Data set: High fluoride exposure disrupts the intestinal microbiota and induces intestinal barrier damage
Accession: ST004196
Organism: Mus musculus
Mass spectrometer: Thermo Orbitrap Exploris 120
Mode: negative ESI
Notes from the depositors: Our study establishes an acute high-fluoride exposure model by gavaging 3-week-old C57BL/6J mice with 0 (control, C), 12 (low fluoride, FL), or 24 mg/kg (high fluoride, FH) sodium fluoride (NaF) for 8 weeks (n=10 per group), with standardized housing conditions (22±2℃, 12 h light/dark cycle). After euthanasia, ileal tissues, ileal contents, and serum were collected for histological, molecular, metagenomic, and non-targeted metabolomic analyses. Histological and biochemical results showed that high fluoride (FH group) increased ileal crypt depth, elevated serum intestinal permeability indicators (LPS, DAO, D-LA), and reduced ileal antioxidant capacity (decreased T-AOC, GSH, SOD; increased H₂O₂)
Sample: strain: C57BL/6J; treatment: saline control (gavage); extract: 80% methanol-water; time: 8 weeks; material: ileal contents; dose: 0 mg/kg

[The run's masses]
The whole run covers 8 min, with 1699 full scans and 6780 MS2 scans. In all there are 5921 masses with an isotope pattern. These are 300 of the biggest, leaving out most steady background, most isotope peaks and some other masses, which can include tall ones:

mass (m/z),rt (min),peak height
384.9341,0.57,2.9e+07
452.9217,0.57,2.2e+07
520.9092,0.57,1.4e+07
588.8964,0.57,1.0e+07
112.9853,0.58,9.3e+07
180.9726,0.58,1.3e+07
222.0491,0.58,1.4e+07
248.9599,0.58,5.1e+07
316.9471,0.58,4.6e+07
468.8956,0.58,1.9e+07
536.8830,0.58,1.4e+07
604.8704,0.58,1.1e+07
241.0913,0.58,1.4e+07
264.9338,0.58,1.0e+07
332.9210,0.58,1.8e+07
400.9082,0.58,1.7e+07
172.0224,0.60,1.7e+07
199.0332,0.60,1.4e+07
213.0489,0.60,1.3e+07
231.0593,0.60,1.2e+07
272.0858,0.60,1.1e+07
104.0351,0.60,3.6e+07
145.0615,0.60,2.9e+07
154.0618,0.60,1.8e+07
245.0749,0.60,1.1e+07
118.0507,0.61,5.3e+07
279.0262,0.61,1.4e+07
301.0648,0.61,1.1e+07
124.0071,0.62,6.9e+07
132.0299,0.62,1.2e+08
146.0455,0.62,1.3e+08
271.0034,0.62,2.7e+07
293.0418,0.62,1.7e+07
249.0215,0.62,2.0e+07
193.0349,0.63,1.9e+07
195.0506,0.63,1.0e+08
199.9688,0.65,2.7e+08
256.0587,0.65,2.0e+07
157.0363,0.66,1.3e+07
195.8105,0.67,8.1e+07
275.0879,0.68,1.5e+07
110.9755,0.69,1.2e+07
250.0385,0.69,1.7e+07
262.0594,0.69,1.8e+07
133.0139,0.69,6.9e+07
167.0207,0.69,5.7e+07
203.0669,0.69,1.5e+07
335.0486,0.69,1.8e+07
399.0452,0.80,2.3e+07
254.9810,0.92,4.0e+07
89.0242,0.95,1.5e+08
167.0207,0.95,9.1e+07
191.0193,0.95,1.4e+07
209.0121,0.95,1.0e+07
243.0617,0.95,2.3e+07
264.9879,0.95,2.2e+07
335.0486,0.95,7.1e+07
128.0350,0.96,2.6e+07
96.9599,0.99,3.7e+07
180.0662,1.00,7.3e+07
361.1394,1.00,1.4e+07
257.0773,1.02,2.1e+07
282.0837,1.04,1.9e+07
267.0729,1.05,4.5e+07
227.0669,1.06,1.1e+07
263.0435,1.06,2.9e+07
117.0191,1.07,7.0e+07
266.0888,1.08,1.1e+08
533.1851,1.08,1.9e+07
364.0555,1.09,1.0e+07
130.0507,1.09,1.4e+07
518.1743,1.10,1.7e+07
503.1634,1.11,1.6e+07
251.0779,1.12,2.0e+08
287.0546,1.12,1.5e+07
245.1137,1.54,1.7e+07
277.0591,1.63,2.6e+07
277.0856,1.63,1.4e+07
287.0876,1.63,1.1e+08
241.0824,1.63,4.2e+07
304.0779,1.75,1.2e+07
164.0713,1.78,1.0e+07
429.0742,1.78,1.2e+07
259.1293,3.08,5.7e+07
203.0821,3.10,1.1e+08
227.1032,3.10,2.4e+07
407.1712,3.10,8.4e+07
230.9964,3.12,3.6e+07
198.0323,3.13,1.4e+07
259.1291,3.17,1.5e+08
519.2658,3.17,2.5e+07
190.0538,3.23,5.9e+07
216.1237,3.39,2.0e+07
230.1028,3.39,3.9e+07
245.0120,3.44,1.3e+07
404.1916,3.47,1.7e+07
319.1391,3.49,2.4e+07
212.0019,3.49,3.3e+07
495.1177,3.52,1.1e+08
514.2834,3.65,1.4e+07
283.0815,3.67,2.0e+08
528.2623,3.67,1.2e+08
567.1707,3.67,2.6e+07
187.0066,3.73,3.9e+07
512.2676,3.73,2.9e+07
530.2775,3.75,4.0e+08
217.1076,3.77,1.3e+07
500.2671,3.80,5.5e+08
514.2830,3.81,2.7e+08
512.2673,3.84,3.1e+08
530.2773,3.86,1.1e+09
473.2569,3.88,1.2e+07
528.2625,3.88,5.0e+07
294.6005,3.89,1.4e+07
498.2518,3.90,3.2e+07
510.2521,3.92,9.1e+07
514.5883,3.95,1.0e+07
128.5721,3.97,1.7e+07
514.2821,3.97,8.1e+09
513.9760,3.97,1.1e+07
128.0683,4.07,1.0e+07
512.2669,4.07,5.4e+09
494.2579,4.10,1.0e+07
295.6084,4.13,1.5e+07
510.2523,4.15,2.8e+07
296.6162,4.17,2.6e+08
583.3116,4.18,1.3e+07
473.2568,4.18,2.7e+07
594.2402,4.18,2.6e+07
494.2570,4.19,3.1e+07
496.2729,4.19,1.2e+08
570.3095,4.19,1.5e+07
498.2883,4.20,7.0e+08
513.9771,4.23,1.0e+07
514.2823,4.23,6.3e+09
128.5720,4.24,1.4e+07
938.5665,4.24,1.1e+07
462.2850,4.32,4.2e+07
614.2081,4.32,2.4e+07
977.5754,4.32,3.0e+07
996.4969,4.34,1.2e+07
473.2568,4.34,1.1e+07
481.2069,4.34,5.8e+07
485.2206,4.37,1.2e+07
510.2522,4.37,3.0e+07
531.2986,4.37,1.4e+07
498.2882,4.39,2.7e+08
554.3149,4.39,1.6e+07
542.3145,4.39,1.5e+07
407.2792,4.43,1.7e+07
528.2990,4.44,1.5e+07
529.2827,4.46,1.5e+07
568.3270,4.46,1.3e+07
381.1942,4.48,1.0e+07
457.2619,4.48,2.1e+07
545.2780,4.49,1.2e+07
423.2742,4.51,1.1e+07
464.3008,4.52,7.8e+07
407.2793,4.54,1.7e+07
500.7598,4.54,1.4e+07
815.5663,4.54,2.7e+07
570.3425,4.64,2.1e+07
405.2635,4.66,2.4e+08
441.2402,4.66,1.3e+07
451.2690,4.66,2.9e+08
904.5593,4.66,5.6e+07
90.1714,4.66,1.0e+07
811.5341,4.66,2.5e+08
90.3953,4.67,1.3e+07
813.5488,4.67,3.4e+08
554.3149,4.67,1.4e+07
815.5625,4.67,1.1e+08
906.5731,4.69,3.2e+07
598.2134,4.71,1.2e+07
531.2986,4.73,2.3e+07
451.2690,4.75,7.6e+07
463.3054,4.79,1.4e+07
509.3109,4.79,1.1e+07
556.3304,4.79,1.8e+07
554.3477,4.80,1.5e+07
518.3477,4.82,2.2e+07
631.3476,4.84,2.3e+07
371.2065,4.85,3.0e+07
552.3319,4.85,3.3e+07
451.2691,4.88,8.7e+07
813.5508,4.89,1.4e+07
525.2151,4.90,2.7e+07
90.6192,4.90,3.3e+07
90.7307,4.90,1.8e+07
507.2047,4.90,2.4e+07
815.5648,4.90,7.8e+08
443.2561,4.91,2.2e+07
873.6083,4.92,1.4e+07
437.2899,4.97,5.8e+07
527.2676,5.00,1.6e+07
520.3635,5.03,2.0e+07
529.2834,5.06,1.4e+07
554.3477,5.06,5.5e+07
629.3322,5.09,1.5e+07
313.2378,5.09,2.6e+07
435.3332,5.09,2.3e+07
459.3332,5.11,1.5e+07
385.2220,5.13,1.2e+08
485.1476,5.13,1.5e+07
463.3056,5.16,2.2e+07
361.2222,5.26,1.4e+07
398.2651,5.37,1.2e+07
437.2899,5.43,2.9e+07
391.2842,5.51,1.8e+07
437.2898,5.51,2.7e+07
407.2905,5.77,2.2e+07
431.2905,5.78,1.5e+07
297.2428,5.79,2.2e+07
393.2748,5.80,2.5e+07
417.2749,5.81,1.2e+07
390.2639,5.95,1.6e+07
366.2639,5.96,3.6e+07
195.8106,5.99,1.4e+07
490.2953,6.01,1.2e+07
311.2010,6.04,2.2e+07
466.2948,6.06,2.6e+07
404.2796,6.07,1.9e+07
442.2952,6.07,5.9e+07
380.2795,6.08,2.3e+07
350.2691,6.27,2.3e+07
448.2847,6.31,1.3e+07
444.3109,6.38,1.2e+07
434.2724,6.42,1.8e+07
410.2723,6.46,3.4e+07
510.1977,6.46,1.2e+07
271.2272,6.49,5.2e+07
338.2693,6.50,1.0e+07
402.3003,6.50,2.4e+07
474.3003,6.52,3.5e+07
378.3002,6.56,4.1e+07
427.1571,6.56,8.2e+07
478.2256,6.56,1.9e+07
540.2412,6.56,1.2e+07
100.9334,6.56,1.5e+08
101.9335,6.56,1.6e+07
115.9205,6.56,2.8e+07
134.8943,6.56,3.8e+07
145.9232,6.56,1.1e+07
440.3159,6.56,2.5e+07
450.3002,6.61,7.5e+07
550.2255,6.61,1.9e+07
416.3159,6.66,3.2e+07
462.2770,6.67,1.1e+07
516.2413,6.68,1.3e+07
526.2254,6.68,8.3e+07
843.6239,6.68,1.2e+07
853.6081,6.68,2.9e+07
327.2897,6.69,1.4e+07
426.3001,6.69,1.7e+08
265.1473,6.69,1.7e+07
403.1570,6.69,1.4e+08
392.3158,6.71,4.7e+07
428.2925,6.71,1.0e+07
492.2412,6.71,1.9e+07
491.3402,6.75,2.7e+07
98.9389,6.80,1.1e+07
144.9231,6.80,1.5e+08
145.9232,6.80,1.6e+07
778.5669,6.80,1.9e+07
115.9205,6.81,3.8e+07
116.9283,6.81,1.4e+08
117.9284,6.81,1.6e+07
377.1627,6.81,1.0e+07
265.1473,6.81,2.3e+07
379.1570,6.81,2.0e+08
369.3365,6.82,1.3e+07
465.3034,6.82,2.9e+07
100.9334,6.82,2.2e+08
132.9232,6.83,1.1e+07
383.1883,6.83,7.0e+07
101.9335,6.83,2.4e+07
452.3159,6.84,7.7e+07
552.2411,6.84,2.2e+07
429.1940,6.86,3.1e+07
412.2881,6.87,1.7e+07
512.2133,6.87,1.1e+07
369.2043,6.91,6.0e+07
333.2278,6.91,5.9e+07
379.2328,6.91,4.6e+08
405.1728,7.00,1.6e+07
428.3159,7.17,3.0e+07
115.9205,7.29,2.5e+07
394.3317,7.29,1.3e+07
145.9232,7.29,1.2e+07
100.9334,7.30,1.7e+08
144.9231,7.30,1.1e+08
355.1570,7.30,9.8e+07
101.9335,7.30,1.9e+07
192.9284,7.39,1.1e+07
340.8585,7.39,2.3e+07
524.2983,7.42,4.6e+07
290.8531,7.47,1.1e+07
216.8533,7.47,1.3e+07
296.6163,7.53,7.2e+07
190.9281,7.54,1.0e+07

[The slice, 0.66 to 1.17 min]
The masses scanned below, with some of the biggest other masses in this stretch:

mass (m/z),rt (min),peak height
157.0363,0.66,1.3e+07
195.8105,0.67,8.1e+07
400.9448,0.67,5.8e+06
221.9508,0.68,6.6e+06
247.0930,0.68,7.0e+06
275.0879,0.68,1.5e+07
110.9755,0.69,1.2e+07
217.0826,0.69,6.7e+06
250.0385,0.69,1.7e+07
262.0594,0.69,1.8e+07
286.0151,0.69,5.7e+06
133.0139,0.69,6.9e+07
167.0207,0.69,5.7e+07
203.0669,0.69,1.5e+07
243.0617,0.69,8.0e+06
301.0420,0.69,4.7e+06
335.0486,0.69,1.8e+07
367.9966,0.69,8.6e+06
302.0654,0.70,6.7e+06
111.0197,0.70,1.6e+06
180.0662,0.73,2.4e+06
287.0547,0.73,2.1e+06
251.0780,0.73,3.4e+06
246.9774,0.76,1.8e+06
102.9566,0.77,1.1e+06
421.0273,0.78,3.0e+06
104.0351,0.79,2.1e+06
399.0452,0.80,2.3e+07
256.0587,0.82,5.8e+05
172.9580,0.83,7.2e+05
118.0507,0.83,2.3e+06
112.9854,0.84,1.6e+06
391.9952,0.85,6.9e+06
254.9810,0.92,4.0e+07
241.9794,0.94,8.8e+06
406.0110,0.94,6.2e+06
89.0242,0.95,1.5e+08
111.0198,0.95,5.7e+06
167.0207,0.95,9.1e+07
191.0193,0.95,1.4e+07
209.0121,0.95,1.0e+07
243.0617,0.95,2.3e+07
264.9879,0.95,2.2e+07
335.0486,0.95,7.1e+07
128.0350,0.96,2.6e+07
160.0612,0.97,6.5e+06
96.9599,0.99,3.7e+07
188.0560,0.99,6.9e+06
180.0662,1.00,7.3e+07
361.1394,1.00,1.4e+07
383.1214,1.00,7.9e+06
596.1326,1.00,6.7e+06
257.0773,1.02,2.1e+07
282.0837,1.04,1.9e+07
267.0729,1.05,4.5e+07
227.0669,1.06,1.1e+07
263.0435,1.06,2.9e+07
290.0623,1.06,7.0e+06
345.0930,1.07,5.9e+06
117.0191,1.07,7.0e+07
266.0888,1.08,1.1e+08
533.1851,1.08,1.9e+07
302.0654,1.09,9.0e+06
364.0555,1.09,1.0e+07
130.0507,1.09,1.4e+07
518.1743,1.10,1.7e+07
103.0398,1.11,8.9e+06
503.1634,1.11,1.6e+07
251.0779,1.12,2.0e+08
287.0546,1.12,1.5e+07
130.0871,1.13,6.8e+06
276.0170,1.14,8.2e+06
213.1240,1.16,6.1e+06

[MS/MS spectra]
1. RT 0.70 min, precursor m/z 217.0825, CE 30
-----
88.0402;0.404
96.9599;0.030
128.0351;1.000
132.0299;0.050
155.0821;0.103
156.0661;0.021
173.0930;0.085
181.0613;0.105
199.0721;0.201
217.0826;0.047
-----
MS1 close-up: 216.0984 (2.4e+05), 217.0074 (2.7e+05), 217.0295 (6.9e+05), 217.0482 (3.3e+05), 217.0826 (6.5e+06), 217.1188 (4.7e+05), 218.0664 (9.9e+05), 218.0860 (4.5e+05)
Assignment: C8H14N2O5, seen as [M-H]-. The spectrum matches Gamma-Glutamylalanine, CC(NC(=O)CCC(N)C(=O)O)C(=O)O (MSI level 2).
Fragment ions:
217.0826 C8H13N2O5- precursor
199.0721 C8H11N2O4- (H2O lost)
181.0613 C8H9N2O3- (2 H2O lost)
155.0821 C7H11N2O2- (CH2O3 lost)
128.0351 C5H6NO3- (C3H7NO2 lost)
88.0402 C3H6NO2- (C5H7NO3 lost)

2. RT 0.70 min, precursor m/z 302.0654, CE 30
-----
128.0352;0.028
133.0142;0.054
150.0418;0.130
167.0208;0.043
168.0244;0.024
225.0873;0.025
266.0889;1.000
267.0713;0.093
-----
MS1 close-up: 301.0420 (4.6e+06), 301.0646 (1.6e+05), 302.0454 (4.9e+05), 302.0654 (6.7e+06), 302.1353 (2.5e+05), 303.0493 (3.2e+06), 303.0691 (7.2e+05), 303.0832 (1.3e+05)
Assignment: The ion is C10H13ClN5O4-.
Fragment ions:
266.0889 C10H12N5O4- (HCl lost)
167.0208 C5H3N4O3- (C5H10ClNO lost)
150.0418 C5H4N5O- (C5H9ClO3 lost)

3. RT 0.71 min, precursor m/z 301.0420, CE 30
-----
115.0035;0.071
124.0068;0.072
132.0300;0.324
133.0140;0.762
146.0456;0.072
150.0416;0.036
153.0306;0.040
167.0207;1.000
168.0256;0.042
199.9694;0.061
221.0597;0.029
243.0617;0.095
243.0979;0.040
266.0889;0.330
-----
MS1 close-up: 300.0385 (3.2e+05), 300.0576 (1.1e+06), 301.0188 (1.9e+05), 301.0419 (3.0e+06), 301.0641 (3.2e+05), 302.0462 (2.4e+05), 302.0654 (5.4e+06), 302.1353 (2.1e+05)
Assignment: Tentative composition C8H14NO9S-. The selected precursor is its M+1 isotope peak.

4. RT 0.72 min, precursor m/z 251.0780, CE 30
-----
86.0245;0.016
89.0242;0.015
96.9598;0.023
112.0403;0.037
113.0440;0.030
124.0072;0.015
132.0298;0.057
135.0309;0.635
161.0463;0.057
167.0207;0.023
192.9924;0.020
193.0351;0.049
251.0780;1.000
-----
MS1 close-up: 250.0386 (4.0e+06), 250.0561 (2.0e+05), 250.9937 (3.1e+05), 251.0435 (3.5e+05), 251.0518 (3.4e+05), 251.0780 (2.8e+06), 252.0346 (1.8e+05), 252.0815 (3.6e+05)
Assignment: The ion is C10H11N4O4-. Class: Purine nucleosides.
Fragment ions:
251.0780 C10H11N4O4- precursor
161.0463 C7H5N4O- (C3H6O3 lost)
135.0309 C5H3N4O- (C5H8O3 lost)
132.0298 C4H6NO4- (C6H5N3 lost)
112.0403 C5H6NO2- (C5H5N3O2 lost)

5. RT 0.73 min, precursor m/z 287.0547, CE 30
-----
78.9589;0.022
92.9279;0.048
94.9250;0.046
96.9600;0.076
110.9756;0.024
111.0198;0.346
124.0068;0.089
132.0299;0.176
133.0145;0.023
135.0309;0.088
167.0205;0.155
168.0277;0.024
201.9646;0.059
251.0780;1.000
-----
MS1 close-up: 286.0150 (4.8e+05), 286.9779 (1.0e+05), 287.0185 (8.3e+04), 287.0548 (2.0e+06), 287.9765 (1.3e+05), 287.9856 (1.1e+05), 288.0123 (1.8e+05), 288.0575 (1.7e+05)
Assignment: Tentative composition C10H12ClN4O4-.
Fragment ions:
251.0780 C10H11N4O4- (HCl lost)
167.0205 C5H3N4O3- (C5H9ClO lost)
135.0309 C5H3N4O- (C5H9ClO3 lost)
132.0299 C4H6NO4- (C6H6ClN3 lost)
111.0198 C4H3N2O2- (C6H9ClN2O2 lost)

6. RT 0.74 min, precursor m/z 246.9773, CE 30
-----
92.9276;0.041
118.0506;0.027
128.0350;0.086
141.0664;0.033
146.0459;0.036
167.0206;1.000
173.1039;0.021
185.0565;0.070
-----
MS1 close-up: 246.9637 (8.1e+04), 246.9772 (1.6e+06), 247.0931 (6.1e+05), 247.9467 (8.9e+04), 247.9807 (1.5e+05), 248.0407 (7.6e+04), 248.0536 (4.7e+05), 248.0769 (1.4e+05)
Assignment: The ion is C5H3N4O6S-.
Fragment ions:
167.0206 C5H3N4O3- (SO3 lost)

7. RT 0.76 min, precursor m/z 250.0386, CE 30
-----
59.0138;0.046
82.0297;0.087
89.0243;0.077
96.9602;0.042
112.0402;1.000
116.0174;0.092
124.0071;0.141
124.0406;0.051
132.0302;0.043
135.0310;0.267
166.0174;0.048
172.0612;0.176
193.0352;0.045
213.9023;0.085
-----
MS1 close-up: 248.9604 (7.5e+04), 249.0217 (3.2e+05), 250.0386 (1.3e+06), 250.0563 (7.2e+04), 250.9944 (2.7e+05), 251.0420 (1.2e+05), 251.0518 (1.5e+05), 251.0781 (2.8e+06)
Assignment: Ion C8H12NO6S-, likely [M-H]- of C8H13NO6S; structure open.
Fragment ions:
172.0612 C7H10NO4- (CH2O2S lost)
166.0174 C4H8NO4S- (C4H4O2 lost)
132.0302 C4H6NO4- (C4H6O2S lost)
124.0406 C6H6NO2- (C2H6O4S lost)
124.0071 C2H6NO3S- (C6H6O3 lost)
116.0174 C4H6NOS- (C4H6O5 lost)
112.0402 C5H6NO2- (C3H6O4S lost)
96.9602 HO4S- (C8H11NO2 lost)
89.0243 C3H5O3- (C5H7NO3S lost)
82.0297 C4H4NO- (C4H8O5S lost)
59.0138 C2H3O2- (C6H9NO4S lost)

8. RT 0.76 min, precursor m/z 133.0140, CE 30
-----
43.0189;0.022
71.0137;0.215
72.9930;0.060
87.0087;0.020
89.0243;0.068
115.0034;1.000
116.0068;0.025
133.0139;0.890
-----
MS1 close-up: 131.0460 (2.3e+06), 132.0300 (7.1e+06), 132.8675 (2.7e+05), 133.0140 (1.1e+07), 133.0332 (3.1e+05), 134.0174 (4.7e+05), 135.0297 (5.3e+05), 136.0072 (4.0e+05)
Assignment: [M-H]-, C4H6O5, O=C(O)CC(O)C(=O)O, Malic acid [level 2] No standard was run, so an isomer is possible.
Fragment ions:
133.0139 C4H5O5- precursor
115.0034 C4H3O4- (H2O lost)
89.0243 C3H5O3- (CO2 lost)
87.0087 C3H3O3- (CH2O2 lost)
72.9930 C2HO3- (C2H4O2 lost)
71.0137 C3H3O2- (CH2O3 lost)
43.0189 C2H3O- (C2H2O4 lost)

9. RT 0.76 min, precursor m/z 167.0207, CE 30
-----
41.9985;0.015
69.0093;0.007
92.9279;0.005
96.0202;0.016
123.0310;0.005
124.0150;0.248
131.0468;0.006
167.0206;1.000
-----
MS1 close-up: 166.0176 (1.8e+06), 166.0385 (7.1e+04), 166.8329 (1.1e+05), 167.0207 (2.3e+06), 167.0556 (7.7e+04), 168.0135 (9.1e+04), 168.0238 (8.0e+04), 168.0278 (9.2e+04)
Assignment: The ion is C5H3N4O3-.
Fragment ions:
167.0206 C5H3N4O3- precursor
124.0150 C4H2N3O2- (HNCO lost)
96.0202 C3H2N3O- (C2HNO2 lost)
41.9985 CNO- (C4H3N3O2 lost)

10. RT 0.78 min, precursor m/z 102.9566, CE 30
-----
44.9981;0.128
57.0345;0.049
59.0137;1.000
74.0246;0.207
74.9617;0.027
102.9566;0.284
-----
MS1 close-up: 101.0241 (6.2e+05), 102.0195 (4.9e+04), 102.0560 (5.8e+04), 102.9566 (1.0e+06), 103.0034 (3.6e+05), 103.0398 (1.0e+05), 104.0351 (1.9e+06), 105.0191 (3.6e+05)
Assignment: No annotation.

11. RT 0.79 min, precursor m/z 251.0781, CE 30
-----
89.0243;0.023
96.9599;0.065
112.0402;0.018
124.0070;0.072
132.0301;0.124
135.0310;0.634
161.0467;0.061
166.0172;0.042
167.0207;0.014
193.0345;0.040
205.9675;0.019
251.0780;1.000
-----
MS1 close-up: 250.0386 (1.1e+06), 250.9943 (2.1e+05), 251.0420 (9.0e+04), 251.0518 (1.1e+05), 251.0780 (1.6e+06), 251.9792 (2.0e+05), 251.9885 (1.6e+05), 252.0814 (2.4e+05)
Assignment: Elutes with scan 5, which has this ion among its fragments, so it may be a piece formed before the scan. Without that clue: The ion is C10H11N4O4-.
Fragment ions:
251.0780 C10H11N4O4- precursor
161.0467 C7H5N4O- (C3H6O3 lost)
135.0310 C5H3N4O- (C5H8O3 lost)
132.0301 C4H6NO4- (C6H5N3 lost)

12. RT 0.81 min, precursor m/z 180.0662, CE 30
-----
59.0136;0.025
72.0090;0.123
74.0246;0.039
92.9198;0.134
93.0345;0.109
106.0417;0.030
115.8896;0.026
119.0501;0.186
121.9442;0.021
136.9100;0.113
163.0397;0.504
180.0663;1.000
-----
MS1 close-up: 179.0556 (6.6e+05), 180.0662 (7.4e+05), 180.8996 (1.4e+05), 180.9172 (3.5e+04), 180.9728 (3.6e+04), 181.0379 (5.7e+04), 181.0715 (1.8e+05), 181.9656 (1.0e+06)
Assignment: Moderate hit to Tyrosine, NC(Cc1ccc(O)cc1)C(=O)O; C9H11NO3 as [M-H]-. The formula is firmer than the structure.
Fragment ions:
180.0663 C9H10NO3- precursor
163.0397 C9H7O3- (NH3 lost)
119.0501 C8H7O- (CH3NO2 lost)
93.0345 C6H5O- (C3H5NO2 lost)
74.0246 C2H4NO2- (C7H6O lost)
72.0090 C2H2NO2- (C7H8O lost)

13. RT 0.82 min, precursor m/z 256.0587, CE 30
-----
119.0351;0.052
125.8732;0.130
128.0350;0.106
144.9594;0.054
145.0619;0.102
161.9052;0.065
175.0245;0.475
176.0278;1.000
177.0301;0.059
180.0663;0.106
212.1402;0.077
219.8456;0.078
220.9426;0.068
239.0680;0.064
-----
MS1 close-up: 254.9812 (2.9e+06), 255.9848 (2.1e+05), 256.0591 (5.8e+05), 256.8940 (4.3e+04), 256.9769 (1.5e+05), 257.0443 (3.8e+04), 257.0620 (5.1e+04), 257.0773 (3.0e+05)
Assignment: The ion is C8H15ClNO6-. This scan alone may not settle the call. Much of the strong signal is not assigned to this ion.

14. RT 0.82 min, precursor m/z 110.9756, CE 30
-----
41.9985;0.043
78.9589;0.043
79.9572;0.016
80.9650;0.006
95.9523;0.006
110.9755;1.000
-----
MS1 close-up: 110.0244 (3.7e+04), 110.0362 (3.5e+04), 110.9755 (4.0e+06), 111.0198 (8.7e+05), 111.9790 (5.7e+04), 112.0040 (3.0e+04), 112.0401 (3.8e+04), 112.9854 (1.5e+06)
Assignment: The ion is CH3O4S-. This scan alone may not settle the call.

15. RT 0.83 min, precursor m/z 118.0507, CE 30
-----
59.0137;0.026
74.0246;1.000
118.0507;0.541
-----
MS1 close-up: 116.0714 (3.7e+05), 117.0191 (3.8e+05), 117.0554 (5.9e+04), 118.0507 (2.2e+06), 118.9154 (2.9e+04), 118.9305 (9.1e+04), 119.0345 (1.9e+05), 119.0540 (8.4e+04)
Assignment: Likely threonine, CC(O)C(N)C(=O)O (C4H9NO3, [M-H]-).
Candidates for C4H9NO3 [M-H]-, with the chance of each:
threonine, CC(O)C(N)C(=O)O (0.80)
1-amino-1,3-dihydroxybutan-2-one, CC(O)C(=O)C(N)O (0.04)
not listed (0.16)
Fragment ions:
118.0507 C4H8NO3- precursor
74.0246 C2H4NO2- glycinate

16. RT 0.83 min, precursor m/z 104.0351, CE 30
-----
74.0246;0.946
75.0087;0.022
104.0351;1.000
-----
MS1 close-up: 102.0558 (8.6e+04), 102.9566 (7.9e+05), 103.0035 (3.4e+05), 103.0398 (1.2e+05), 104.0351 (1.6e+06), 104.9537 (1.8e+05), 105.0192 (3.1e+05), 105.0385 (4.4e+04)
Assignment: Tentatively SERINE, NC(CO)C(=O)O (C3H7NO3, [M-H]-).
Candidates for C3H7NO3 [M-H]-, with the chance of each:
SERINE, NC(CO)C(=O)O (0.66)
2,3-dihydroxypropanamide, NC(=O)C(O)CO (0.08)
not listed (0.26)
Fragment ions:
104.0351 C3H6NO3- precursor
74.0246 C2H4NO2- (CH2O lost)

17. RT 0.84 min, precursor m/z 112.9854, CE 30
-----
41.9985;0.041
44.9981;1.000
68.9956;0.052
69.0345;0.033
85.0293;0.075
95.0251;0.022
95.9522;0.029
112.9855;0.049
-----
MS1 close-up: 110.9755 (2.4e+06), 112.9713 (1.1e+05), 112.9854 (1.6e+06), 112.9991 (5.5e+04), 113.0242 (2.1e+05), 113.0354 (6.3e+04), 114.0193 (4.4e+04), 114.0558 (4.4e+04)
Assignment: Ion C2F3O2-, likely [M-H]- of C2HF3O2; structure open. Much of the strong signal is not assigned to this ion.

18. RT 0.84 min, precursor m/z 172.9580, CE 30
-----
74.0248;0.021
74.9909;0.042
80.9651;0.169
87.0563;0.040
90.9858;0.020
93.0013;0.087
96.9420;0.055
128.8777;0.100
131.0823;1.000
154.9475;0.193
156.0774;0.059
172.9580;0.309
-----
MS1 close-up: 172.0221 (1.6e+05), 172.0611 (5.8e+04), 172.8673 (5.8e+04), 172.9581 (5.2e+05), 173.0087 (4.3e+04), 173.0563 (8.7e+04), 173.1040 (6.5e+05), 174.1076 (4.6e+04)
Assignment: The ion is C2H5O5S2-. Another ion of the same compound would help confirm this. Much of the strong signal is not assigned to this ion. The spectrum may be mixed.

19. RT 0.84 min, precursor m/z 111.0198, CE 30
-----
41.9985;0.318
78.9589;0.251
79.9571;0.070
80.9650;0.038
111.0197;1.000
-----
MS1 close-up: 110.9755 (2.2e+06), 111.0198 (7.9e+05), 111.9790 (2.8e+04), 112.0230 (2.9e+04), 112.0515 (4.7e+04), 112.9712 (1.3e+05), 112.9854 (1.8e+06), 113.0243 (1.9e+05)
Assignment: Elutes with scan 5, whose fragments include this mass, so it may be a piece formed before the scan. Without that clue: Ion C4H3N2O2-, likely [M-H]- of C4H4N2O2; structure open. The spectrum may be mixed.

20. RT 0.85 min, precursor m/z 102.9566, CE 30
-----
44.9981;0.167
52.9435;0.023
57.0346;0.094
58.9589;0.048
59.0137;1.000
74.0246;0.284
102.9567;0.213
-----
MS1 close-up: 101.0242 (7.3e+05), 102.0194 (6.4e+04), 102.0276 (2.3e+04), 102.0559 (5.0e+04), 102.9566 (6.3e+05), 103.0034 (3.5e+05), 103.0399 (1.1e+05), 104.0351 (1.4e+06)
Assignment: Not annotated.

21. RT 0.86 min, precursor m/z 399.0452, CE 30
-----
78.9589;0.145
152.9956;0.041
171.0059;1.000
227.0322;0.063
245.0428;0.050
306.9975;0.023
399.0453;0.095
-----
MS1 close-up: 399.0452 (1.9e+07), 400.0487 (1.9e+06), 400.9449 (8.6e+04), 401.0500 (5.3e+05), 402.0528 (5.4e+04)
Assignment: Tentatively bis(glycerophospho)glycerol, O=P(O)(OCC(O)CO)OCC(O)COP(=O)(O)OCC(O)CO (C9H22O13P2, [M-H]-).
Candidates for C9H22O13P2 [M-H]-, with the chance of each:
bis(glycerophospho)glycerol, O=P(O)(OCC(O)CO)OCC(O)COP(=O)(O)OCC(O)CO (0.64)
O=P(O)(OCC(O)CO)OP(=O)(OCC(O)CO)OCC(O)CO (0.03)
not listed (0.33)
Fragment ions:
399.0453 C9H21O13P2- precursor
245.0428 C6H14O8P- (C3H7O5P lost)
227.0322 C6H12O7P- (C3H9O6P lost)
171.0059 C3H8O6P-
152.9956 C3H6O5P-
78.9589 O3P-

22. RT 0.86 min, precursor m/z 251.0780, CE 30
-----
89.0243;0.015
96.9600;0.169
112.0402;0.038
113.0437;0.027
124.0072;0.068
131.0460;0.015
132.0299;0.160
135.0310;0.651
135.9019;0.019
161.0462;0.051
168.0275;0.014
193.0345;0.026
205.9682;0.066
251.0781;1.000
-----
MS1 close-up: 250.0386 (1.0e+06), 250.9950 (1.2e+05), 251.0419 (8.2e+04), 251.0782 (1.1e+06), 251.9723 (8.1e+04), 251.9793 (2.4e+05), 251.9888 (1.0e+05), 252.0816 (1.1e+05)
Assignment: Comes out with scan 5, whose fragments include this mass, so it may be a piece broken off in the ion source. From this scan alone: [M-H]- of C10H12N4O4; a weak lead is Deoxyinosine, O=c1[nH]cnc2c1ncn2C1CC(O)C(CO)O1 or something close to it. Class: Purine nucleosides.
Candidates for C10H12N4O4 [M-H]-, with the chance of each:
Deoxyinosine, O=c1[nH]cnc2c1ncn2C1CC(O)C(CO)O1 (0.46)
1-[4-hydroxy-5-(hydroxymethyl)oxolan-2-yl]-7H-purin-6-one, O=c1c2[nH]cnc2ncn1C1CC(O)C(CO)O1 (0.03)
not listed (0.51)
Fragment ions:
251.0781 C10H11N4O4- precursor
161.0462 C7H5N4O- (C3H6O3 lost)
135.0310 C5H3N4O- (C5H8O3 lost)
132.0299 C4H6NO4- (C6H5N3 lost)
112.0402 C5H6NO2- (C5H5N3O2 lost)

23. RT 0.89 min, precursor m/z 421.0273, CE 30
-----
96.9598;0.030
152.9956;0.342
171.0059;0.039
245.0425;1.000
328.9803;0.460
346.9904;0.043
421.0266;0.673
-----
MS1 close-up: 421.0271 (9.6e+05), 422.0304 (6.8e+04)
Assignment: Elutes with scan 21, and together they fit one molecule, C9H22O13P2, as [M-H]- there and [M+Na-2H]- here. Tentatively bis(glycerophospho)glycerol, O=P(O)(OCC(O)CO)OCC(O)COP(=O)(O)OCC(O)CO (C9H22O13P2, [M+Na-2H]-). Another ion of the same compound would help confirm this.
Fragment ions:
421.0266 C9H20NaO13P2- precursor
346.9904 C6H14NaO11P2- (C3H6O2 lost)
328.9803 C6H12NaO10P2- (C3H8O3 lost)
245.0425 C6H14O8P- (C3H6NaO5P lost)

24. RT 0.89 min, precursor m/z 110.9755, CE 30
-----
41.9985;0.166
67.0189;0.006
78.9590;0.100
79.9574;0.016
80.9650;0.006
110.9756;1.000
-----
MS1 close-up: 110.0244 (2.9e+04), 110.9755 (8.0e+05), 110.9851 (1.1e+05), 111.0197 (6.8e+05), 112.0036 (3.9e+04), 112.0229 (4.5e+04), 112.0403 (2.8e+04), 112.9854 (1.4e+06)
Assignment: The ion is CH3O4S-. This scan alone may not settle the call. The spectrum may be mixed.

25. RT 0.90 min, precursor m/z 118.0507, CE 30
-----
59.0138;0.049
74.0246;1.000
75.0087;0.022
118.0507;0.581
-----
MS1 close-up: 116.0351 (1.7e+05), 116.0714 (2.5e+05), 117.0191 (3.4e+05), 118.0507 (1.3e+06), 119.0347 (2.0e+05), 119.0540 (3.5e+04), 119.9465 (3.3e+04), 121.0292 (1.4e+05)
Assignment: Tentatively threonine, CC(O)C(N)C(=O)O (C4H9NO3, [M-H]-).
Candidates for C4H9NO3 [M-H]-, with the chance of each:
threonine, CC(O)C(N)C(=O)O (0.70)
not listed (0.30)
Fragment ions:
118.0507 C4H8NO3- precursor
74.0246 C2H4NO2- (C2H4O lost)
59.0138 C2H3O2- (C2H5NO lost)

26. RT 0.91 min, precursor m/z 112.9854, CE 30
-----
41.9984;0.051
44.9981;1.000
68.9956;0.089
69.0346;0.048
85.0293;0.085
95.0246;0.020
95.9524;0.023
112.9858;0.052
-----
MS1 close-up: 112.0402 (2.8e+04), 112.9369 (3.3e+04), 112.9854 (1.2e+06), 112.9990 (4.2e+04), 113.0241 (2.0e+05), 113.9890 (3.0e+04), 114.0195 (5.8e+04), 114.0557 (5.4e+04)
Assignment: Ion C2F3O2-, likely [M-H]- of C2HF3O2; structure open. Much of the strong signal is not assigned to this ion.

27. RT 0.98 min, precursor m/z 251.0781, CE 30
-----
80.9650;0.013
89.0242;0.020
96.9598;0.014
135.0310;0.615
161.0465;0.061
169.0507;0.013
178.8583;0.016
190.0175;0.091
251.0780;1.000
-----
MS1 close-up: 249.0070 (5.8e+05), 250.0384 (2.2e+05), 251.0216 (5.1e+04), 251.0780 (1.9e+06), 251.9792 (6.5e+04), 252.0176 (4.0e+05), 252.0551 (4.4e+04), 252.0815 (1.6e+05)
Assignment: This mass peaks at the same time as that of scan 5, which has this ion among its fragments, so it may be a piece broken off in the ion source. Going by this scan only: Tentatively Deoxyinosine, O=c1[nH]cnc2c1ncn2C1CC(O)C(CO)O1 (C10H12N4O4, [M-H]-).
Candidates for C10H12N4O4 [M-H]-, with the chance of each:
Deoxyinosine, O=c1[nH]cnc2c1ncn2C1CC(O)C(CO)O1 (0.60)
1-[4-hydroxy-5-(hydroxymethyl)oxolan-2-yl]-7H-purin-6-one, O=c1c2[nH]cnc2ncn1C1CC(O)C(CO)O1 (0.03)
not listed (0.37)
Fragment ions:
251.0780 C10H11N4O4- precursor
161.0465 C7H5N4O- (C3H6O3 lost)
135.0310 C5H3N4O- (C5H8O3 lost)

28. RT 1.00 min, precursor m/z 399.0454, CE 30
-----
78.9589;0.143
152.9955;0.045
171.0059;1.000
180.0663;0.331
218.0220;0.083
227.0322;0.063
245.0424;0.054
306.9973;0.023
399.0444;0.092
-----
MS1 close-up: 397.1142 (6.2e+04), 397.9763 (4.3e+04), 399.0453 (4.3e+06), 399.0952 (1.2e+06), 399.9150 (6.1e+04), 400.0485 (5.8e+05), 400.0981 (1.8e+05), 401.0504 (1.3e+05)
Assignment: Tentatively bis(glycerophospho)glycerol, O=P(O)(OCC(O)CO)OCC(O)COP(=O)(O)OCC(O)CO (C9H22O13P2, [M-H]-).
Candidates for C9H22O13P2 [M-H]-, with the chance of each:
bis(glycerophospho)glycerol, O=P(O)(OCC(O)CO)OCC(O)COP(=O)(O)OCC(O)CO (0.62)
O=P(O)(OCC(O)CO)OP(=O)(OCC(O)CO)OCC(O)CO (0.03)
not listed (0.35)
Fragment ions:
399.0444 C9H21O13P2- precursor
245.0424 C6H14O8P- (C3H7O5P lost)
227.0322 C6H12O7P- (C3H9O6P lost)
171.0059 C3H8O6P-
152.9955 C3H6O5P-
78.9589 O3P-

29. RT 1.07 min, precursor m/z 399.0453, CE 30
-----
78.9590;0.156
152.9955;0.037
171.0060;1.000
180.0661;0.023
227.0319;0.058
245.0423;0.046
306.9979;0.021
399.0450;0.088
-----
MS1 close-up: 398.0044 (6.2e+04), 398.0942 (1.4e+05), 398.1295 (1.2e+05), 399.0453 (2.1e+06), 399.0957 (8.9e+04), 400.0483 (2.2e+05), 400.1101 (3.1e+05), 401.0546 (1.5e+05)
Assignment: Tentatively bis(glycerophospho)glycerol, O=P(O)(OCC(O)CO)OCC(O)COP(=O)(O)OCC(O)CO (C9H22O13P2, [M-H]-).
Candidates for C9H22O13P2 [M-H]-, with the chance of each:
bis(glycerophospho)glycerol, O=P(O)(OCC(O)CO)OCC(O)COP(=O)(O)OCC(O)CO (0.64)
O=P(O)(OCC(O)CO)OP(=O)(OCC(O)CO)OCC(O)CO (0.03)
not listed (0.33)
Fragment ions:
399.0450 C9H21O13P2- precursor
245.0423 C6H14O8P- (C3H7O5P lost)
227.0319 C6H12O7P- (C3H9O6P lost)
171.0060 C3H8O6P-
78.9590 O3P-

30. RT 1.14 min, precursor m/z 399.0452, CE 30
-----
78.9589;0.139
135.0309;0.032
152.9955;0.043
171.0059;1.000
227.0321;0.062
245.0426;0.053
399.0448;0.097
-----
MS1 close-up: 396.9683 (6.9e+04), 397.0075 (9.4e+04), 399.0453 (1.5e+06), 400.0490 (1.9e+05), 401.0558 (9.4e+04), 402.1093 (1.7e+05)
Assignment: Tentatively bis(glycerophospho)glycerol, O=P(O)(OCC(O)CO)OCC(O)COP(=O)(O)OCC(O)CO (C9H22O13P2, [M-H]-).
Candidates for C9H22O13P2 [M-H]-, with the chance of each:
bis(glycerophospho)glycerol, O=P(O)(OCC(O)CO)OCC(O)COP(=O)(O)OCC(O)CO (0.64)
O=P(O)(OCC(O)CO)OP(=O)(OCC(O)CO)OCC(O)CO (0.03)
not listed (0.33)
Fragment ions:
399.0448 C9H21O13P2- precursor
245.0426 C6H14O8P- (C3H7O5P lost)
227.0321 C6H12O7P- (C3H9O6P lost)
171.0059 C3H8O6P-
152.9955 C3H6O5P-
78.9589 O3P-

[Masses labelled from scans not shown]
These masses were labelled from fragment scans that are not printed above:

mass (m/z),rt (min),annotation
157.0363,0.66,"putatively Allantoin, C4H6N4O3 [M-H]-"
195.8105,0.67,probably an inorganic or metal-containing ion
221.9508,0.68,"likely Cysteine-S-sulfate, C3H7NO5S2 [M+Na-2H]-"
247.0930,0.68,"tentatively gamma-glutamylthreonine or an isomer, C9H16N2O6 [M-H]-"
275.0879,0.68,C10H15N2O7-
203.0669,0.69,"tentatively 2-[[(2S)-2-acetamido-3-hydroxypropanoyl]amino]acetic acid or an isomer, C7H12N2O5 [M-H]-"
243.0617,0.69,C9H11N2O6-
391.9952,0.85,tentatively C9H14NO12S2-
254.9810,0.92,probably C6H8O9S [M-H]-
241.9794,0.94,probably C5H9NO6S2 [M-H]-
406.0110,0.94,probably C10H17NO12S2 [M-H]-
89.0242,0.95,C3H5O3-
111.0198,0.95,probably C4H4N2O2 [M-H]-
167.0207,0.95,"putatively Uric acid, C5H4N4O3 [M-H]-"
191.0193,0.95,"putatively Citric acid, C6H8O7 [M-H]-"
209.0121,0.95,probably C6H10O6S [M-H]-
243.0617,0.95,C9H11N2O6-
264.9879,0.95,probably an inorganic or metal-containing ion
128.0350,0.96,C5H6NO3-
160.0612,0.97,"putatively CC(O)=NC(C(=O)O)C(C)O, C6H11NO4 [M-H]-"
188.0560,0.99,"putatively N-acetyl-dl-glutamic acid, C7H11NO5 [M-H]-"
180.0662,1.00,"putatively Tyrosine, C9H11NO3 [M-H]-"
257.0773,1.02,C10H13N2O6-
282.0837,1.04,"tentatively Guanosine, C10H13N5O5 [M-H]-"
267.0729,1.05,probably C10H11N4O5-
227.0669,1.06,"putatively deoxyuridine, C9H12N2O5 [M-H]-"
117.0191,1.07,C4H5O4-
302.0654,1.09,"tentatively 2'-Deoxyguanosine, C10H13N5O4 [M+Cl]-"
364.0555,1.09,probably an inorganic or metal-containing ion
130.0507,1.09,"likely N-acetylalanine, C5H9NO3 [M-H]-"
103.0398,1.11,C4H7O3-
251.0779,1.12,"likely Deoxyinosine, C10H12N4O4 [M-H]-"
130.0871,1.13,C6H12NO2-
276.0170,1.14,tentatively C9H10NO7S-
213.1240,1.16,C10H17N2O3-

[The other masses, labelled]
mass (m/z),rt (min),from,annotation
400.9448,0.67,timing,probably [2M-H]- of the molecule that gives 221.9508 (likely Cysteine-S-sulfate)
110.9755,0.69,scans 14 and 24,probably CH3O4S-
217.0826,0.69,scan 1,"putatively Gamma-Glutamylalanine, C8H14N2O5 [M-H]-"
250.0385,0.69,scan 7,probably C8H13NO6S [M-H]-
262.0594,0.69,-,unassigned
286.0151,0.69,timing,probably [M+Cl]- of the molecule that gives 250.0385 (C8H13NO6S)
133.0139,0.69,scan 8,"putatively Malic acid, C4H6O5 [M-H]-"
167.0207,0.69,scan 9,C5H3N4O3-
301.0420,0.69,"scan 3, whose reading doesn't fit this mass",unassigned
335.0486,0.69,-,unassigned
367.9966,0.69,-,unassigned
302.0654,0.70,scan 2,C10H13ClN5O4-
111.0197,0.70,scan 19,probably C4H4N2O2 [M-H]- (the spectrum may be mixed)
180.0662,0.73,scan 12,"tentatively Tyrosine or an isomer, C9H11NO3 [M-H]-"
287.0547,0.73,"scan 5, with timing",probably [M+Cl]- of the molecule that gives 251.0780 (tentatively Deoxyinosine or an isomer)
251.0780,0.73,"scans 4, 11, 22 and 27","tentatively Deoxyinosine or an isomer, C10H12N4O4 [M-H]-"
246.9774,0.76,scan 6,C5H3N4O6S-
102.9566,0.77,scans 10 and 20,unassigned
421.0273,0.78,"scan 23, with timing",probably [M+Na-2H]- of the molecule that gives 399.0452 (tentatively bis(glycerophospho)glycerol)
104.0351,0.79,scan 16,"tentatively SERINE, C3H7NO3 [M-H]-"
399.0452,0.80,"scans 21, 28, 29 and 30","tentatively bis(glycerophospho)glycerol, C9H22O13P2 [M-H]-"
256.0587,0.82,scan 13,probably C8H15ClNO6- (the spectrum may be mixed)
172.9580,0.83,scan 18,probably C2H5O5S2- (the spectrum may be mixed)
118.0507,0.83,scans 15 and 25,"likely threonine, C4H9NO3 [M-H]-"
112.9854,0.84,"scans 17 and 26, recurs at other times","probably C2HF3O2 [M-H]- (the spectrum may be mixed) (perhaps background, or a peak's tail)"
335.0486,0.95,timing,probably [2M-H]- of the molecule that gives 167.0207 (putatively Uric acid)
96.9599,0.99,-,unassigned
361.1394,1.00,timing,probably [2M-H]- of the molecule that gives 180.0662 (putatively Tyrosine)
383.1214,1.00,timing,probably [2M+Na-2H]- of the molecule that gives 180.0662 (putatively Tyrosine)
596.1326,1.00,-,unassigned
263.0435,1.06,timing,probably [M+Cl]- of the molecule that gives 227.0669 (putatively deoxyuridine)
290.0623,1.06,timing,probably [M+NO3]- of the molecule that gives 227.0669 (putatively deoxyuridine)
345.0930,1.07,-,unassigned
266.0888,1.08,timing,probably [M-H]- of the molecule that gives 302.0654 (tentatively 2'-Deoxyguanosine)
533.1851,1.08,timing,probably [2M-H]- of the molecule that gives 302.0654 (tentatively 2'-Deoxyguanosine)
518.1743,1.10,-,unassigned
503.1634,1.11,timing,probably [2M-H]- of the molecule that gives 251.0779 (likely Deoxyinosine)
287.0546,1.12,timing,probably [M+Cl]- of the molecule that gives 251.0779 (likely Deoxyinosine)

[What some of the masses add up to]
- At 0.68 min, 2 masses probably come from one molecule, likely Cysteine-S-sulfate (C3H7NO5S2): 221.9508 [M+Na-2H]- and 400.9448 [2M-H]-.
- At 0.69 min, 2 masses probably come from one molecule, C8H13NO6S: 250.0385 [M-H]- and 286.0151 [M+Cl]-.
- At 0.73 min, 2 masses probably come from one molecule, tentatively Deoxyinosine or an isomer (C10H12N4O4): 251.0780 [M-H]- and 287.0547 [M+Cl]-.
- At 0.80 min, 2 masses probably come from one molecule, tentatively bis(glycerophospho)glycerol (C9H22O13P2): 399.0452 [M-H]- and 421.0273 [M+Na-2H]-.
- At 0.95 min, 2 masses probably come from one molecule, putatively Uric acid (C5H4N4O3): 167.0207 [M-H]- and 335.0486 [2M-H]-.
- At 1.00 min, 3 masses probably come from one molecule, putatively Tyrosine (C9H11NO3): 180.0662 [M-H]-, 361.1394 [2M-H]- and 383.1214 [2M+Na-2H]-.
- At 1.06 min, 3 masses probably come from one molecule, putatively deoxyuridine (C9H12N2O5): 227.0669 [M-H]-, 263.0435 [M+Cl]- and 290.0623 [M+NO3]-.
- At 1.09 min, 3 masses probably come from one molecule, tentatively 2'-Deoxyguanosine (C10H13N5O4): 302.0654 [M+Cl]-, 266.0888 [M-H]- and 533.1851 [2M-H]-.
- At 1.12 min, 3 masses probably come from one molecule, likely Deoxyinosine (C10H12N4O4): 251.0779 [M-H]-, 287.0546 [M+Cl]- and 503.1634 [2M-H]-.